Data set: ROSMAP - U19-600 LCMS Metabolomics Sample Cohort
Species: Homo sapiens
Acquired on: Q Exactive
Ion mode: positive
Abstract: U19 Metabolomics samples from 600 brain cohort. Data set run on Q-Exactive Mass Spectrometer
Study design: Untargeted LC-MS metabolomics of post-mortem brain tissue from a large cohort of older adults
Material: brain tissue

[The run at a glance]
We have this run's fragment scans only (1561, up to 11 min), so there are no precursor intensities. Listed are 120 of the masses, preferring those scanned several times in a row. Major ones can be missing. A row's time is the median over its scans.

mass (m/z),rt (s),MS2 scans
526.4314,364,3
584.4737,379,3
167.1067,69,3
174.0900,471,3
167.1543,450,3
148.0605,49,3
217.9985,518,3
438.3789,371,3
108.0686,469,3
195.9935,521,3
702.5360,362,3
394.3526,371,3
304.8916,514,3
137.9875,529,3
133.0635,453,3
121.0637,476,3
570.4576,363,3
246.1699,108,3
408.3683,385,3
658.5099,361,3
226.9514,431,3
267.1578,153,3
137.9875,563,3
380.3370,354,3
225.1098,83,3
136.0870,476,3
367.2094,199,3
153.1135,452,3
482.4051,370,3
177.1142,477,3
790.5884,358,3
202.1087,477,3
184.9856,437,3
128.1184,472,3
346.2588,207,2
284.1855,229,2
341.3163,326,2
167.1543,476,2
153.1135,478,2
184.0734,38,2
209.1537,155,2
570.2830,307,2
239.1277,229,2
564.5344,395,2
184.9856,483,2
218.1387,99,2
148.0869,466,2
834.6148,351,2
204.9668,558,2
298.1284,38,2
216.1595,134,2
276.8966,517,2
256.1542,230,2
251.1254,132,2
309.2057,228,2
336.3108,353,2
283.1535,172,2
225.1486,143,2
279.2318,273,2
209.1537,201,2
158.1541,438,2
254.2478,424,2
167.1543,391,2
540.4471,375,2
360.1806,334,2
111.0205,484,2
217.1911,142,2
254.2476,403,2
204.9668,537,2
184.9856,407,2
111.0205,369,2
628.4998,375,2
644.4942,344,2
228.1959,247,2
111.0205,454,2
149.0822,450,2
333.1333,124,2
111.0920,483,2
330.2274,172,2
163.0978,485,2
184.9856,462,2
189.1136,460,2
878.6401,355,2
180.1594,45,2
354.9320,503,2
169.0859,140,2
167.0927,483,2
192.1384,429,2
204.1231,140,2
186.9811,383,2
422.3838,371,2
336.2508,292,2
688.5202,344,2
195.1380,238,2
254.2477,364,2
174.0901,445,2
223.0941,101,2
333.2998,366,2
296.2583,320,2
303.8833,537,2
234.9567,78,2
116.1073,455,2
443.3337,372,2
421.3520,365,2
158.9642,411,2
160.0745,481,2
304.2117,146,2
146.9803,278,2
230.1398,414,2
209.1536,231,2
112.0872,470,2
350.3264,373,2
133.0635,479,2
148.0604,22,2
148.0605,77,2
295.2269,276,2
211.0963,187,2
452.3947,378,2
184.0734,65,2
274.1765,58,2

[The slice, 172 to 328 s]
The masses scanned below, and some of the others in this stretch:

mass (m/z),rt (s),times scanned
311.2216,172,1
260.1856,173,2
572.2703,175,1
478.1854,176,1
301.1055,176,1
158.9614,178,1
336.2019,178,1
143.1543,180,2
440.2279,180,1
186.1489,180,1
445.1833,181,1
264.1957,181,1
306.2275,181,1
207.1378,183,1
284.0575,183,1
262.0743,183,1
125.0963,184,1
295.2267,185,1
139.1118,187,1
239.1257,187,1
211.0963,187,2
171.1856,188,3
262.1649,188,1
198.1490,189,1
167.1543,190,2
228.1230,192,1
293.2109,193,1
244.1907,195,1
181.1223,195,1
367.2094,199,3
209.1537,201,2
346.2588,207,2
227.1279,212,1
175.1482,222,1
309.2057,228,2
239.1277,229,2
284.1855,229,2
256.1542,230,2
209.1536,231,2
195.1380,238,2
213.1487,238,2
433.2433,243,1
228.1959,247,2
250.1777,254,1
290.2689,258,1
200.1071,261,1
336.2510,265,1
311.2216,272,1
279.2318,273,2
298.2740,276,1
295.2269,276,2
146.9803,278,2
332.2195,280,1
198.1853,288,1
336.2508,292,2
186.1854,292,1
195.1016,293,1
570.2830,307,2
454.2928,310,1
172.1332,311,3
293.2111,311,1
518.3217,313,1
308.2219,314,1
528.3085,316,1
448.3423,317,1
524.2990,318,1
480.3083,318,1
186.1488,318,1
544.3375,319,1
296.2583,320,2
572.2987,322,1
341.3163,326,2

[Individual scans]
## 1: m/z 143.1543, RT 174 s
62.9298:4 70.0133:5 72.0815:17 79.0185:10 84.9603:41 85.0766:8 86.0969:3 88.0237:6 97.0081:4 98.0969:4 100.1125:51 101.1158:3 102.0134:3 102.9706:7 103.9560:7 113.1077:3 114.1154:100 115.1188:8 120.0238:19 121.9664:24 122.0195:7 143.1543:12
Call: Likely formula C8H18N2 ([M+H]+, ion C8H19N2+). Confidence 0.73.
Fragment ions: m/z 72.0815 C4H10N+ (loss of C4H9N); m/z 85.0766 C4H9N2+ (loss of C4H10); m/z 100.1125 C6H14N+ (loss of C2H5N); m/z 143.1543 C8H19N2+ (precursor)

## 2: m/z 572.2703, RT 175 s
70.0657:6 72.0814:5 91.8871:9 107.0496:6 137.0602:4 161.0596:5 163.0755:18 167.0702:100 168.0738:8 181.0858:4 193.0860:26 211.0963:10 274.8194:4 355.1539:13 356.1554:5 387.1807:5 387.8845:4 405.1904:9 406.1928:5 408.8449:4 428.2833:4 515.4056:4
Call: [M+NH4]+ of C27H38O12; a weak lead is Ssioriside, COc1cc(CC(CO)C(COC2OCC(O)C(O)C2O)Cc2cc(OC)c(O)c(OC)c2)cc(OC)c1O or something close to it. Confidence 0.52.
Fragment ions: m/z 107.0496 C7H7O+; m/z 161.0596 C10H9O2+; m/z 163.0755 C10H11O2+; m/z 167.0702 C9H11O3+; m/z 181.0858 C10H13O3+; m/z 193.0860 C11H13O3+; m/z 211.0963 C11H15O4+; m/z 406.1928 C14H32NO12+
Possible structures for C27H38O12 [M+NH4]+ (probability): 30% Ssioriside, COc1cc(CC(CO)C(COC2OCC(O)C(O)C2O)Cc2cc(OC)c(O)c(OC)c2)cc(OC)c1O; 70% other

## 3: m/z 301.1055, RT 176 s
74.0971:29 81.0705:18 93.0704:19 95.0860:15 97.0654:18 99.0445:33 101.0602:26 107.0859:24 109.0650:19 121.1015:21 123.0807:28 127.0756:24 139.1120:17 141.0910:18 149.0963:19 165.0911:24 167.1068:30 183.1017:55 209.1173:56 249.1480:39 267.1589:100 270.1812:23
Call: Small ions: 149.0963 C10H13O+, 141.0910 C8H13O2+, 139.1120 C9H15O+, 127.0756 C7H11O2+, 123.0807 C8H11O+, 121.1015 C9H13+, 109.0650 C7H9O+, 107.0859 C8H11+, 101.0602 C5H9O2+, 99.0445 C5H7O2+, 97.0654 C6H9O+, 95.0860 C7H11+, 93.0704 C7H9+, 81.0705 C6H9+.

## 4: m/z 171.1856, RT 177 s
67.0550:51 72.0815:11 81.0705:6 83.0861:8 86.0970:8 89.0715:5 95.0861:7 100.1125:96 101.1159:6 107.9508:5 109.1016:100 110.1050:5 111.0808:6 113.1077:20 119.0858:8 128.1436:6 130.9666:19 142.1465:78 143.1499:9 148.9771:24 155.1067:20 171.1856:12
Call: Likely formula C10H22N2 ([M+H]+, ion C10H23N2+). Confidence 0.85.
Fragment ions: m/z 67.0550 C5H7+; m/z 72.0815 C4H10N+ (loss of C6H13N); m/z 81.0705 C6H9+; m/z 83.0861 C6H11+ (loss of C4H12N2); m/z 86.0970 C5H12N+ (loss of C5H11N); m/z 100.1125 C6H14N+ (loss of C4H9N); m/z 113.1077 C6H13N2+ (loss of C4H10); m/z 128.1436 C8H18N+ (loss of C2H5N); m/z 171.1856 C10H23N2+ (precursor)

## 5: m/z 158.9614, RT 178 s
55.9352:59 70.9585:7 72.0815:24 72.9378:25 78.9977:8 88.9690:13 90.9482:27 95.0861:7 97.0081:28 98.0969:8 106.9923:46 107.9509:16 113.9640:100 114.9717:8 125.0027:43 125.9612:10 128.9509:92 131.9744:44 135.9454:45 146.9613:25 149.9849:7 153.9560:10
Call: Reads as salt cluster ion. Confidence 0.80.

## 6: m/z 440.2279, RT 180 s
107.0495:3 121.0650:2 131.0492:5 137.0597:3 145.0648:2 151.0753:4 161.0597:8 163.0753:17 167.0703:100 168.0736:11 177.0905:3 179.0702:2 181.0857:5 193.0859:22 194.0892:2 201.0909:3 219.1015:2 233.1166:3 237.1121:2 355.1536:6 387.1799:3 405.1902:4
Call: Tentatively 5,5'-Dimethoxysecoisolariciresinol, COc1cc(CC(CO)C(CO)Cc2cc(OC)c(O)c(OC)c2)cc(OC)c1O (C22H30O8, [M+NH4]+). Confidence 0.54. Class: Dibenzylbutane lignans.
Fragment ions: m/z 131.0492 C9H7O+; m/z 151.0753 C9H11O2+; m/z 161.0597 C10H9O2+; m/z 163.0753 C10H11O2+; m/z 167.0703 C9H11O3+; m/z 181.0857 C10H13O3+; m/z 193.0859 C11H13O3+
Possible structures for C22H30O8 [M+NH4]+ (probability): 54% 5,5'-Dimethoxysecoisolariciresinol, COc1cc(CC(CO)C(CO)Cc2cc(OC)c(O)c(OC)c2)cc(OC)c1O; 46% other

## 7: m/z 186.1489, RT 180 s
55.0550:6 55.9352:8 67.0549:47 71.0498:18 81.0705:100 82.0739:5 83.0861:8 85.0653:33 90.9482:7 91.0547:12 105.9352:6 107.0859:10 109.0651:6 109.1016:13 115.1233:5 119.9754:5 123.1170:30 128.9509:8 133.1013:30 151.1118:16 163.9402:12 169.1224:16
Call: Likely formula C10H16O2 ([M+NH4]+, ion C10H20NO2+). Confidence 0.80.
Fragment ions: m/z 55.0550 C4H7+; m/z 67.0549 C5H7+; m/z 71.0498 C4H7O+; m/z 81.0705 C6H9+; m/z 83.0861 C6H11+; m/z 85.0653 C5H9O+; m/z 91.0547 C7H7+; m/z 107.0859 C8H11+; m/z 109.0651 C7H9O+; m/z 109.1016 C8H13+ (loss of C2H7NO2); m/z 123.1170 C9H15+ (loss of CH5NO2); m/z 133.1013 C10H13+ (loss of 2 H2O + NH3); m/z 151.1118 C10H15O+ (loss of H2O + NH3); m/z 169.1224 C10H17O2+ (loss of NH3)

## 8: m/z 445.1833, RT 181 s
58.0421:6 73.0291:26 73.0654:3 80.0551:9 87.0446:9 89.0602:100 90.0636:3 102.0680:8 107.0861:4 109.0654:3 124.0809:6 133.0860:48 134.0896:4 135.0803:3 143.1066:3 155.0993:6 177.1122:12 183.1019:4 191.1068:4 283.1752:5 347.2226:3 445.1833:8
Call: Appears at about the same time as scan 6, and the two masses fit one molecule, C22H30O8, as [M+NH4]+ there and [M+Na]+ here. The ion is then C22H30NaO8+.
Fragment ions: m/z 73.0291 C3H5O2+; m/z 87.0446 C4H7O2+; m/z 89.0602 C4H9O2+; m/z 107.0861 C8H11+; m/z 133.0860 C6H13O3+; m/z 177.1122 C8H17O4+; m/z 445.1833 C22H30NaO8+ (precursor)

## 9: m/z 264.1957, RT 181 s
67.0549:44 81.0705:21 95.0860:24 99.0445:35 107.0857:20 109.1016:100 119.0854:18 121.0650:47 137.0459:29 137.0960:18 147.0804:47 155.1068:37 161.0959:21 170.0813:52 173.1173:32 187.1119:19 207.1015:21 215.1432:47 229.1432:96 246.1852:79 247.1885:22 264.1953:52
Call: Tentatively N-Desmethylvenlafaxine, CNCC(c1ccc(OC)cc1)C1(O)CCCCC1 (C16H25NO2, [M+H]+). Confidence 0.56.
Fragment ions: m/z 67.0549 C5H7+; m/z 81.0705 C6H9+; m/z 95.0860 C7H11+; m/z 99.0445 C5H7O2+; m/z 107.0857 C8H11+; m/z 109.1016 C8H13+; m/z 119.0854 C9H11+; m/z 121.0650 C8H9O+; m/z 137.0960 C9H13O+; m/z 147.0804 C10H11O+; m/z 155.1068 C9H15O2+; m/z 161.0959 C11H13O+; m/z 187.1119 C13H15O+; m/z 215.1432 C15H19O+; m/z 246.1852 C16H24NO+ (loss of H2O); m/z 264.1953 C16H26NO2+ (precursor)
Possible structures for C16H25NO2 [M+H]+ (probability): 56% N-Desmethylvenlafaxine, CNCC(c1ccc(OC)cc1)C1(O)CCCCC1; 44% other

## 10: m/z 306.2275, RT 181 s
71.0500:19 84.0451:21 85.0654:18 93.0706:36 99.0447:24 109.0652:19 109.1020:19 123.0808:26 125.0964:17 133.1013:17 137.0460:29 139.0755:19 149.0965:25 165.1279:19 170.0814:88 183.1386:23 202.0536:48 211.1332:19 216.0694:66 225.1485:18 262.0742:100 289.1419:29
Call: Best ion formula, uncertain: C15H32NO5+. A better scan would help confirm this. Some main peaks are unassigned, so the spectrum may be mixed.

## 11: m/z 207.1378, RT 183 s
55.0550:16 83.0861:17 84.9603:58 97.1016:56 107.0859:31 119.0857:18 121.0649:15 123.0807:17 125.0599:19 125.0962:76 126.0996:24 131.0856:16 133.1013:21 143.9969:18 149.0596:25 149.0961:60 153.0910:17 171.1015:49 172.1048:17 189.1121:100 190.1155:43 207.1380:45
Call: Likely formula C13H18O2 ([M+H]+, ion C13H19O2+). Confidence 0.75.
Fragment ions: m/z 55.0550 C4H7+; m/z 83.0861 C6H11+; m/z 97.1016 C7H13+; m/z 107.0859 C8H11+; m/z 119.0857 C9H11+ (loss of C4H8O2); m/z 121.0649 C8H9O+ (loss of C5H10O); m/z 123.0807 C8H11O+ (loss of C5H8O); m/z 125.0599 C7H9O2+ (loss of C6H10); m/z 125.0962 C8H13O+ (loss of C5H6O); m/z 131.0856 C10H11+ (loss of C3H8O2); m/z 133.1013 C10H13+ (loss of C3H6O2); m/z 149.0596 C9H9O2+ (loss of C4H10); m/z 149.0961 C10H13O+ (loss of C3H6O); m/z 153.0910 C9H13O2+ (loss of C4H6); m/z 207.1380 C13H19O2+ (precursor)
Possible structures for C13H18O2 [M+H]+ (probability): 13% CC1=CCC2(O1)C(C)=CC(=O)CC2(C)C; 6% 3,5,5-trimethyl-4-[(E)-3-oxobut-1-enyl]cyclohex-2-en-1-one, CC(=O)C=CC1C(C)=CC(=O)CC1(C)C; 4% 4-Oxo-b-ionone, CC(=O)C=CC1=C(C)C(=O)CCC1(C)C; 4% 6-Methyl-6-(5-methyl-2-furanyl)-3-hepten-2-one, CC(=O)C=CCC(C)(C)c1ccc(C)o1; 73% other

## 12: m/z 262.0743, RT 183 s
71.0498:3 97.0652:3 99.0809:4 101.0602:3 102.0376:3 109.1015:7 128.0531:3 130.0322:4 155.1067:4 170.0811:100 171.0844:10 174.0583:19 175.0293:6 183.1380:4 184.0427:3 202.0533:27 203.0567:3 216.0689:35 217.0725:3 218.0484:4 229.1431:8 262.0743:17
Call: Ion formula C10H16NO5S+; adduct and structure open. Confidence 0.95. Class: Carboxylic acids and derivatives. A better scan would help confirm this.
Fragment ions: m/z 109.1015 C8H13+; m/z 170.0811 C8H12NO3+ (loss of C2H4O2S); m/z 174.0583 C7H12NO2S+ (loss of C3H4O3); m/z 202.0533 C8H12NO3S+ (loss of C2H4O2); m/z 216.0689 C9H14NO3S+ (loss of CH2O2); m/z 218.0484 C8H12NO4S+ (loss of C2H4O); m/z 262.0743 C10H16NO5S+ (precursor)

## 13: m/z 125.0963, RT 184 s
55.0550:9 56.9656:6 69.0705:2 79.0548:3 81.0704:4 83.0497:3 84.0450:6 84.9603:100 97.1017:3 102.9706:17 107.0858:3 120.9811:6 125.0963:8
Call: Likely formula C8H12O ([M+H]+, ion C8H13O+). Some main peaks are unassigned, so the spectrum may be mixed.

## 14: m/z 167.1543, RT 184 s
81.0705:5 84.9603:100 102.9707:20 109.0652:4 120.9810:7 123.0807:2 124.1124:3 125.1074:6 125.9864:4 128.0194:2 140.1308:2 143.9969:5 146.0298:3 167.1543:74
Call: Best ion formula, uncertain: C10H19N2+. The call may need more than this one scan. Some main peaks are unassigned, so the spectrum may be mixed.

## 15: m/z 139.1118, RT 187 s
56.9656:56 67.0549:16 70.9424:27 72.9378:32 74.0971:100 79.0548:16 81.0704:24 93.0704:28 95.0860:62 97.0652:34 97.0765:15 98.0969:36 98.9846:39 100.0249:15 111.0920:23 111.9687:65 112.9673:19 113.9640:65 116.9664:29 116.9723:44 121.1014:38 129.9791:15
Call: Mass differences fit H2O to 121.1014, C3H6 to 97.0652, C2H6O to 93.0704. Small ions: 121.1014 C9H13+, 111.0920 C6H11N2+, 98.0969 C6H12N+, 97.0765 C5H9N2+, 97.0652 C6H9O+, 95.0860 C7H11+, 93.0704 C7H9+, 81.0704 C6H9+, 79.0548 C6H7+.

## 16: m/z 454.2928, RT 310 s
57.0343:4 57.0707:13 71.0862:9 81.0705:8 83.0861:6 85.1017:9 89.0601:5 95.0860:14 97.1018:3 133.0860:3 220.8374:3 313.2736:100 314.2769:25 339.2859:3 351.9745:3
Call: [M+H]+ of LPE 16:0, C21H44NO7P (rule-based lipid annotation).
Fragment ions: m/z 57.0707 C4H9+; m/z 71.0862 C5H11+; m/z 81.0705 C6H9+; m/z 83.0861 C6H11+; m/z 85.1017 C6H13+; m/z 89.0601 C4H9O2+; m/z 95.0860 C7H11+; m/z 313.2736 C19H37O3+

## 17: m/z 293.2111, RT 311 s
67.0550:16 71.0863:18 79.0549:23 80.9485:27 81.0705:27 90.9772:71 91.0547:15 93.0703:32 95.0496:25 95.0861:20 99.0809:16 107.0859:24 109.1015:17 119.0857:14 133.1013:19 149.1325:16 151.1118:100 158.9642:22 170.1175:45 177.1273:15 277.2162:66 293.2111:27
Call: Ion formula C18H29O3+; adduct and structure open. Confidence 1.00.
Fragment ions: m/z 67.0550 C5H7+; m/z 71.0863 C5H11+; m/z 79.0549 C6H7+; m/z 81.0705 C6H9+; m/z 91.0547 C7H7+; m/z 93.0703 C7H9+; m/z 95.0496 C6H7O+; m/z 95.0861 C7H11+; m/z 99.0809 C6H11O+; m/z 107.0859 C8H11+; m/z 109.1015 C8H13+; m/z 119.0857 C9H11+; m/z 133.1013 C10H13+; m/z 149.1325 C11H17+; m/z 151.1118 C10H15O+; m/z 177.1273 C12H17O+; m/z 293.2111 C18H29O3+ (precursor)

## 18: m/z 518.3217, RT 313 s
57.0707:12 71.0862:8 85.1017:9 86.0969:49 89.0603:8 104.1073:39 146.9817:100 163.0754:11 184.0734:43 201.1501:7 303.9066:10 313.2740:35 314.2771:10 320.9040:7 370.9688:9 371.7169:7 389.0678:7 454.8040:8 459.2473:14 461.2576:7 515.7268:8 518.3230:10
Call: [M+Na]+ of C24H50NO7P. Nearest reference: LPC 16:0; the fit is partial.
Fragment ions: m/z 57.0707 C4H9+; m/z 71.0862 C5H11+; m/z 85.1017 C6H13+; m/z 86.0969 C5H12N+; m/z 104.1073 C5H14NO+; m/z 146.9817 C2H5NaO4P+; m/z 313.2740 C19H37O3+; m/z 518.3230 C24H50NNaO7P+ (precursor)

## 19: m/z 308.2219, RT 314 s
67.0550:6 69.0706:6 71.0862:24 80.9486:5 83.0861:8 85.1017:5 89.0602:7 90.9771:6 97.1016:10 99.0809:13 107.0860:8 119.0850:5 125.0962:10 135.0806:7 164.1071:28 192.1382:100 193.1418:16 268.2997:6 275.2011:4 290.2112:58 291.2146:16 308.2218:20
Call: Likely formula C18H29NO3 ([M+H]+, ion C18H30NO3+). Confidence 0.92.
Fragment ions: m/z 67.0550 C5H7+; m/z 69.0706 C5H9+; m/z 71.0862 C5H11+; m/z 83.0861 C6H11+; m/z 85.1017 C6H13+; m/z 97.1016 C7H13+; m/z 99.0809 C6H11O+; m/z 107.0860 C8H11+; m/z 119.0850 C9H11+; m/z 125.0962 C8H13O+; m/z 135.0806 C9H11O+; m/z 164.1071 C10H14NO+; m/z 192.1382 C12H18NO+; m/z 290.2112 C18H28NO2+ (loss of H2O); m/z 308.2218 C18H30NO3+ (precursor)

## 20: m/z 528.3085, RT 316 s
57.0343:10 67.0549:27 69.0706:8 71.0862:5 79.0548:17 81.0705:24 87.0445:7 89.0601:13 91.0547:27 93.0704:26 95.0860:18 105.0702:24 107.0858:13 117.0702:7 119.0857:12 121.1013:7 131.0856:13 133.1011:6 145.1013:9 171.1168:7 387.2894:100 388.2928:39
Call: Level 3: LPE 22:5 | C27H46NO7P | [M+H]+.
Fragment ions: m/z 57.0343 C3H5O+; m/z 67.0549 C5H7+; m/z 69.0706 C5H9+; m/z 71.0862 C5H11+; m/z 79.0548 C6H7+; m/z 81.0705 C6H9+; m/z 87.0445 C4H7O2+; m/z 91.0547 C7H7+; m/z 93.0704 C7H9+; m/z 95.0860 C7H11+; m/z 105.0702 C8H9+; m/z 107.0858 C8H11+; m/z 117.0702 C9H9+; m/z 119.0857 C9H11+; m/z 121.1013 C9H13+; m/z 131.0856 C10H11+; m/z 133.1011 C10H13+; m/z 145.1013 C11H13+; m/z 171.1168 C13H15+; m/z 387.2894 C25H39O3+

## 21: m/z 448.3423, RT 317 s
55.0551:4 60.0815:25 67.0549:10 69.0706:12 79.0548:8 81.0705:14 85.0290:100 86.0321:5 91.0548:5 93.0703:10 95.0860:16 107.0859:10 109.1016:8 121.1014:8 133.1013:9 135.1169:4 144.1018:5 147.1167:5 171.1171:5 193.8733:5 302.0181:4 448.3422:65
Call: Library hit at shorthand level: CAR 20:4 | C27H45NO4 | [M+H]+.
Fragment ions: m/z 55.0551 C4H7+; m/z 60.0815 C3H10N+; m/z 67.0549 C5H7+; m/z 69.0706 C5H9+; m/z 79.0548 C6H7+; m/z 81.0705 C6H9+; m/z 85.0290 C4H5O2+; m/z 91.0548 C7H7+; m/z 93.0703 C7H9+; m/z 95.0860 C7H11+; m/z 107.0859 C8H11+; m/z 109.1016 C8H13+; m/z 121.1014 C9H13+; m/z 133.1013 C10H13+; m/z 135.1169 C10H15+; m/z 144.1018 C7H14NO2+; m/z 147.1167 C11H15+; m/z 171.1171 C13H15+; m/z 448.3422 C27H46NO4+ (precursor)

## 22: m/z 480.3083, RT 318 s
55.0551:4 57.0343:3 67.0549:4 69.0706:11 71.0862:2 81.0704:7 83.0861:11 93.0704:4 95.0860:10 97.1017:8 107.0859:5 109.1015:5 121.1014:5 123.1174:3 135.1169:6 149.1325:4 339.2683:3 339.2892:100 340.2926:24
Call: lysophosphatidylethanolamine; LPE 18:1; C23H46NO7P; [M+H]+. Double-bond position and branching are not determined.
Fragment ions: m/z 55.0551 C4H7+; m/z 67.0549 C5H7+; m/z 69.0706 C5H9+; m/z 81.0704 C6H9+; m/z 83.0861 C6H11+; m/z 95.0860 C7H11+; m/z 97.1017 C7H13+; m/z 107.0859 C8H11+; m/z 109.1015 C8H13+; m/z 121.1014 C9H13+; m/z 135.1169 C10H15+; m/z 149.1325 C11H17+; m/z 339.2892 C21H39O3+

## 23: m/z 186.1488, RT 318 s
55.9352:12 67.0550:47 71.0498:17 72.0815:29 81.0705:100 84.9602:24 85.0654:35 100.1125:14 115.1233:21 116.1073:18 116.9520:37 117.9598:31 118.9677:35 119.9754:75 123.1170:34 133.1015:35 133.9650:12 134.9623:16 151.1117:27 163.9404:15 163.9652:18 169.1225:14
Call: Ion formula C10H20NO2+; adduct and structure open. Confidence 0.96.
Fragment ions: m/z 67.0550 C5H7+; m/z 71.0498 C4H7O+; m/z 81.0705 C6H9+; m/z 85.0654 C5H9O+; m/z 123.1170 C9H15+ (loss of CH5NO2); m/z 133.1015 C10H13+ (loss of 2 H2O + NH3); m/z 151.1117 C10H15O+ (loss of H2O + NH3); m/z 169.1225 C10H17O2+ (loss of NH3)

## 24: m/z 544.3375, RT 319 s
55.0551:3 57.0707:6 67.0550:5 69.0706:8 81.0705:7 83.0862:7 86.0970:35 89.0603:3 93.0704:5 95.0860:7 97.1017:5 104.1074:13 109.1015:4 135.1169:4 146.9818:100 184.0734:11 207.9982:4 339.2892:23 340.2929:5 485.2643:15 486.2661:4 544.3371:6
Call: Lipid LPC 18:1 (C26H52NO7P, [M+Na]+); chains and positions are not fixed. Confidence 0.91.
Fragment ions: m/z 57.0707 C4H9+; m/z 67.0550 C5H7+; m/z 69.0706 C5H9+; m/z 81.0705 C6H9+; m/z 83.0862 C6H11+; m/z 86.0970 C5H12N+; m/z 93.0704 C7H9+; m/z 95.0860 C7H11+; m/z 97.1017 C7H13+; m/z 104.1074 C5H14NO+; m/z 146.9818 C2H5NaO4P+; m/z 485.2643 C23H43NaO7P+ (loss of C3H9N); m/z 544.3371 C26H52NNaO7P+ (precursor)

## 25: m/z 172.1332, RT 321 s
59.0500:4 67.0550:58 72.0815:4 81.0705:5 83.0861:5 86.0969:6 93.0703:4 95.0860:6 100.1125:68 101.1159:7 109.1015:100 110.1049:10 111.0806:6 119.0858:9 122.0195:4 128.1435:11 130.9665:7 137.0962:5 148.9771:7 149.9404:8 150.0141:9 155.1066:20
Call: Ion formula C9H18NO2+; adduct and structure open. Confidence 1.00.
Fragment ions: m/z 67.0550 C5H7+; m/z 81.0705 C6H9+ (loss of C3H9NO2); m/z 83.0861 C6H11+ (loss of C3H7NO2); m/z 95.0860 C7H11+ (loss of C2H7NO2); m/z 109.1015 C8H13+ (loss of CH5NO2); m/z 111.0806 C7H11O+ (loss of C2H7NO); m/z 119.0858 C9H11+ (loss of 2 H2O + NH3); m/z 137.0962 C9H13O+ (loss of H2O + NH3); m/z 155.1066 C9H15O2+ (loss of NH3)

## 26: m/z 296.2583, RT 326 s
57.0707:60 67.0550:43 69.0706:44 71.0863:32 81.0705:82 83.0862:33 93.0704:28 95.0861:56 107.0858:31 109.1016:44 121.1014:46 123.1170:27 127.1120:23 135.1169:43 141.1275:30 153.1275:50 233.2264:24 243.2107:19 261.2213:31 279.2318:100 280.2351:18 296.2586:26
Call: Ion formula C18H34NO2+; adduct and structure open. Confidence 1.00.
Fragment ions: m/z 57.0707 C4H9+; m/z 67.0550 C5H7+; m/z 69.0706 C5H9+; m/z 71.0863 C5H11+; m/z 81.0705 C6H9+; m/z 83.0862 C6H11+; m/z 93.0704 C7H9+; m/z 95.0861 C7H11+; m/z 107.0858 C8H11+; m/z 109.1016 C8H13+; m/z 121.1014 C9H13+; m/z 123.1170 C9H15+; m/z 127.1120 C8H15O+; m/z 135.1169 C10H15+; m/z 141.1275 C9H17O+; m/z 153.1275 C10H17O+; m/z 233.2264 C17H29+ (loss of CH5NO2); m/z 243.2107 C18H27+ (loss of 2 H2O + NH3); m/z 261.2213 C18H29O+ (loss of H2O + NH3); m/z 279.2318 C18H31O2+ (loss of NH3); m/z 296.2586 C18H34NO2+ (precursor)

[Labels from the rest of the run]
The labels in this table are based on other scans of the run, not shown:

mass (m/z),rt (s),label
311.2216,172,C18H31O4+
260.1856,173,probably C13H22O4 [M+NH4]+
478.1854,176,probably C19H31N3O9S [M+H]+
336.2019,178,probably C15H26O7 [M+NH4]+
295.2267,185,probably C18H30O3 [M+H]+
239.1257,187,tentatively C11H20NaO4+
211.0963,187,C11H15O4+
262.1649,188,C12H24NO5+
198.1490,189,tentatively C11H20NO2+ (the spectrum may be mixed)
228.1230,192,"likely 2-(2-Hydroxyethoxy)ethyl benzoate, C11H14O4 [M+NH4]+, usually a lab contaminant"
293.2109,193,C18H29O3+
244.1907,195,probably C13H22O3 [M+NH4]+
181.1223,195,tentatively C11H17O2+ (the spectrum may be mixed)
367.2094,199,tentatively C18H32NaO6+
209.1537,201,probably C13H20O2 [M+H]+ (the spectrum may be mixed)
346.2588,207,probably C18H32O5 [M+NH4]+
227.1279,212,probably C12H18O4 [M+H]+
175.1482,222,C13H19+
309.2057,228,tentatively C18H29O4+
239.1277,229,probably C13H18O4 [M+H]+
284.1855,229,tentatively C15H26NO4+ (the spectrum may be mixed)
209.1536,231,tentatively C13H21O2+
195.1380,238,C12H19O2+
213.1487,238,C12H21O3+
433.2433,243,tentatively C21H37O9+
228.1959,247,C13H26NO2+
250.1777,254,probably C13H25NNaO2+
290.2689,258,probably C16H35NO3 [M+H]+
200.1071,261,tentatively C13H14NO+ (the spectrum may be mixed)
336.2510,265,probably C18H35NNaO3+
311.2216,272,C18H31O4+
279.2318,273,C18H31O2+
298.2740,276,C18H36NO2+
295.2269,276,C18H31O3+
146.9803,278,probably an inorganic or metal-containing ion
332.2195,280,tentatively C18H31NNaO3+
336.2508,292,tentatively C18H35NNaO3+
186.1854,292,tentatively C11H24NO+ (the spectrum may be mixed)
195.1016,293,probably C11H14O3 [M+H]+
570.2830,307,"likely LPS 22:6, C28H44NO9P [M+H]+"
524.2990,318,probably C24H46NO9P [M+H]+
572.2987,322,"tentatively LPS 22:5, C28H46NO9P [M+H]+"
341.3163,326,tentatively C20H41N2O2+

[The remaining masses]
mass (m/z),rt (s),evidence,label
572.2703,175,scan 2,"tentatively Ssioriside or an isomer, C27H38O12 [M+NH4]+"
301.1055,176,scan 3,unassigned
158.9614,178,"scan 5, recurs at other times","probably a salt cluster ion (perhaps background, or a peak's tail)"
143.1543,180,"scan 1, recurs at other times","probably C8H18N2 [M+H]+ (perhaps background, or a peak's tail)"
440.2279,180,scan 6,"tentatively 5,5'-Dimethoxysecoisolariciresinol, C22H30O8 [M+NH4]+"
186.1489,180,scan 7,probably C10H16O2 [M+NH4]+
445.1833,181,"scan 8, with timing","probably [M+Na]+ of the molecule that gives 440.2279 (tentatively 5,5'-Dimethoxysecoisolariciresinol)"
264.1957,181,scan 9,"tentatively N-Desmethylvenlafaxine, C16H25NO2 [M+H]+"
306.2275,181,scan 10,tentatively C15H32NO5+ (the spectrum may be mixed)
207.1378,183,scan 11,probably C13H18O2 [M+H]+
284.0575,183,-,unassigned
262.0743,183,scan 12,probably C10H16NO5S+
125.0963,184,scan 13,probably C8H12O [M+H]+ (the spectrum may be mixed)
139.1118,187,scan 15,unassigned
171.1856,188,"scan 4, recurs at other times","probably C10H22N2 [M+H]+ (perhaps background, or a peak's tail)"
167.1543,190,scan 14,tentatively C10H19N2+ (the spectrum may be mixed)
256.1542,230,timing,probably [M+NH4]+ of the molecule that gives 239.1277 (C13H18O4)
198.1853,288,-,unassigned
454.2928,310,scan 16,"LPE 16:0, C21H44NO7P [M+H]+"
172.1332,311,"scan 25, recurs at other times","C9H18NO2+ (perhaps background, or a peak's tail)"
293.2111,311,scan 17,C18H29O3+
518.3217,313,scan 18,"tentatively LPC 16:0 or an isomer, C24H50NO7P [M+Na]+"
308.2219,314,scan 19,probably C18H29NO3 [M+H]+
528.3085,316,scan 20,"LPE 22:5, C27H46NO7P [M+H]+"
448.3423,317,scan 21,"putatively CAR 20:4, C27H45NO4 [M+H]+"
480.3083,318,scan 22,"LPE 18:1, C23H46NO7P [M+H]+"
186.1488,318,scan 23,C10H20NO2+
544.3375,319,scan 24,"LPC 18:1, C26H52NO7P [M+Na]+"
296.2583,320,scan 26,C18H34NO2+

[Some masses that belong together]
- At 180 s, 2 masses probably come from one molecule, tentatively 5,5'-Dimethoxysecoisolariciresinol (C22H30O8): 440.2279 [M+NH4]+ and 445.1833 [M+Na]+.
- At 229 s, 2 masses probably come from one molecule, C13H18O4: 239.1277 [M+H]+ and 256.1542 [M+NH4]+.